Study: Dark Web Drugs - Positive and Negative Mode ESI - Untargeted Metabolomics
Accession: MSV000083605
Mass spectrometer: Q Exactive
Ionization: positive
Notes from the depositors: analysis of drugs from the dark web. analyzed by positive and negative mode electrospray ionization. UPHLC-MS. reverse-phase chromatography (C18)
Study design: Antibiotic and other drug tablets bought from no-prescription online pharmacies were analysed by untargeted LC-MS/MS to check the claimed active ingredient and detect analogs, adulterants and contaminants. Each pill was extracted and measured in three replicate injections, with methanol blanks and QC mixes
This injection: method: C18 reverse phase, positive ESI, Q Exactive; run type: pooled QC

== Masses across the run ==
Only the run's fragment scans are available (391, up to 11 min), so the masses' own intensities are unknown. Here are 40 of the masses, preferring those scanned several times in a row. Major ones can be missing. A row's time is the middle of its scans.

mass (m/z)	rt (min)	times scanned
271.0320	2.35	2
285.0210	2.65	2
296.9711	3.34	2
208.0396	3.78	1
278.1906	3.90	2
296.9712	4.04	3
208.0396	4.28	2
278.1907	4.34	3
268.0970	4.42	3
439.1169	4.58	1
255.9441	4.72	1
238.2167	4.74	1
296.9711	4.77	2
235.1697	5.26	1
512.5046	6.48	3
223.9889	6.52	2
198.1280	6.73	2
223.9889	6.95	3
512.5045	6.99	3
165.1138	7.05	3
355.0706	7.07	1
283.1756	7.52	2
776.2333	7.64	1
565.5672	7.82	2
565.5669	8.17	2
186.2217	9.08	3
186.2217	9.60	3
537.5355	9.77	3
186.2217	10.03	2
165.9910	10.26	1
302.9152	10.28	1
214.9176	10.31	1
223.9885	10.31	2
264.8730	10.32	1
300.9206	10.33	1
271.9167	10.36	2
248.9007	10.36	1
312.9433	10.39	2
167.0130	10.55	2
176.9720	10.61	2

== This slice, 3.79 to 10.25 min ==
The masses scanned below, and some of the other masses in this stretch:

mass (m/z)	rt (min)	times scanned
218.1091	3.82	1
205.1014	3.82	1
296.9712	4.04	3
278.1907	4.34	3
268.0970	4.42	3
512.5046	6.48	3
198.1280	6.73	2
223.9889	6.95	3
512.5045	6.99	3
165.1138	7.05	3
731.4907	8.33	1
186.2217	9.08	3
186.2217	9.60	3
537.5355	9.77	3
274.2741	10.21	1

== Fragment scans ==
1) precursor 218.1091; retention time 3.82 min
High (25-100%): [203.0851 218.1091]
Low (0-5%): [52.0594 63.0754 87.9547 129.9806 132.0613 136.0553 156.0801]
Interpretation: Formula candidates: C12H13FN3+ 0.34.

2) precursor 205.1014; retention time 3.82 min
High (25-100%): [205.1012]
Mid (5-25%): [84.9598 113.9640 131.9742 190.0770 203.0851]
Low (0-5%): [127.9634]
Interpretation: The ion is C16H13+. May be an in-source fragment.

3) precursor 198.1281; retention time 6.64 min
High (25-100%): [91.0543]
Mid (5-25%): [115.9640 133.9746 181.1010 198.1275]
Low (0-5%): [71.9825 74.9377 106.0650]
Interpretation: The ion is C14H16N+. This scan alone may not settle the call. Estimated probability 0.98.
Fragment ions:
- 91.0543 C7H7+
- 181.1010 C14H13+
- 198.1275 C14H16N+ precursor

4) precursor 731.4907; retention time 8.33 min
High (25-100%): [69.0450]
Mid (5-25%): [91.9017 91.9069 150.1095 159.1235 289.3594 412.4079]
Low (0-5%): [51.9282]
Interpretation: Unknown.

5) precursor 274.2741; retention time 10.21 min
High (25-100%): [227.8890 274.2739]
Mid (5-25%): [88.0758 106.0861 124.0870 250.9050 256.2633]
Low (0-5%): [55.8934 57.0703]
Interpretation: The ion is C16H36NO2+.

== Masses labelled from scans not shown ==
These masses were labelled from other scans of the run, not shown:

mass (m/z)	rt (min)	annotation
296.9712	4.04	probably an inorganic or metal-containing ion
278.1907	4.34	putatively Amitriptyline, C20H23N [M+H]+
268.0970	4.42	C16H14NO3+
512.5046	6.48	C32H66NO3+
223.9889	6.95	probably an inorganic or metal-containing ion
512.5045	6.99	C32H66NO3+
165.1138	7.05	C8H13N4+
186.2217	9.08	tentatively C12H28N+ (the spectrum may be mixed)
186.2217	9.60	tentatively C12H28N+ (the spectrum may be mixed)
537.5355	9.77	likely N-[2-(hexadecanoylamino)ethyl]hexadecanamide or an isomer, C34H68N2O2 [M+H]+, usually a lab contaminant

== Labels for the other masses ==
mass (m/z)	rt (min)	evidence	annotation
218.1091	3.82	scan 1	unassigned
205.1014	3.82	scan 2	probably C16H13+
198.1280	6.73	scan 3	probably C14H16N+
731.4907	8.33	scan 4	unassigned
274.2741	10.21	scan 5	probably C16H36NO2+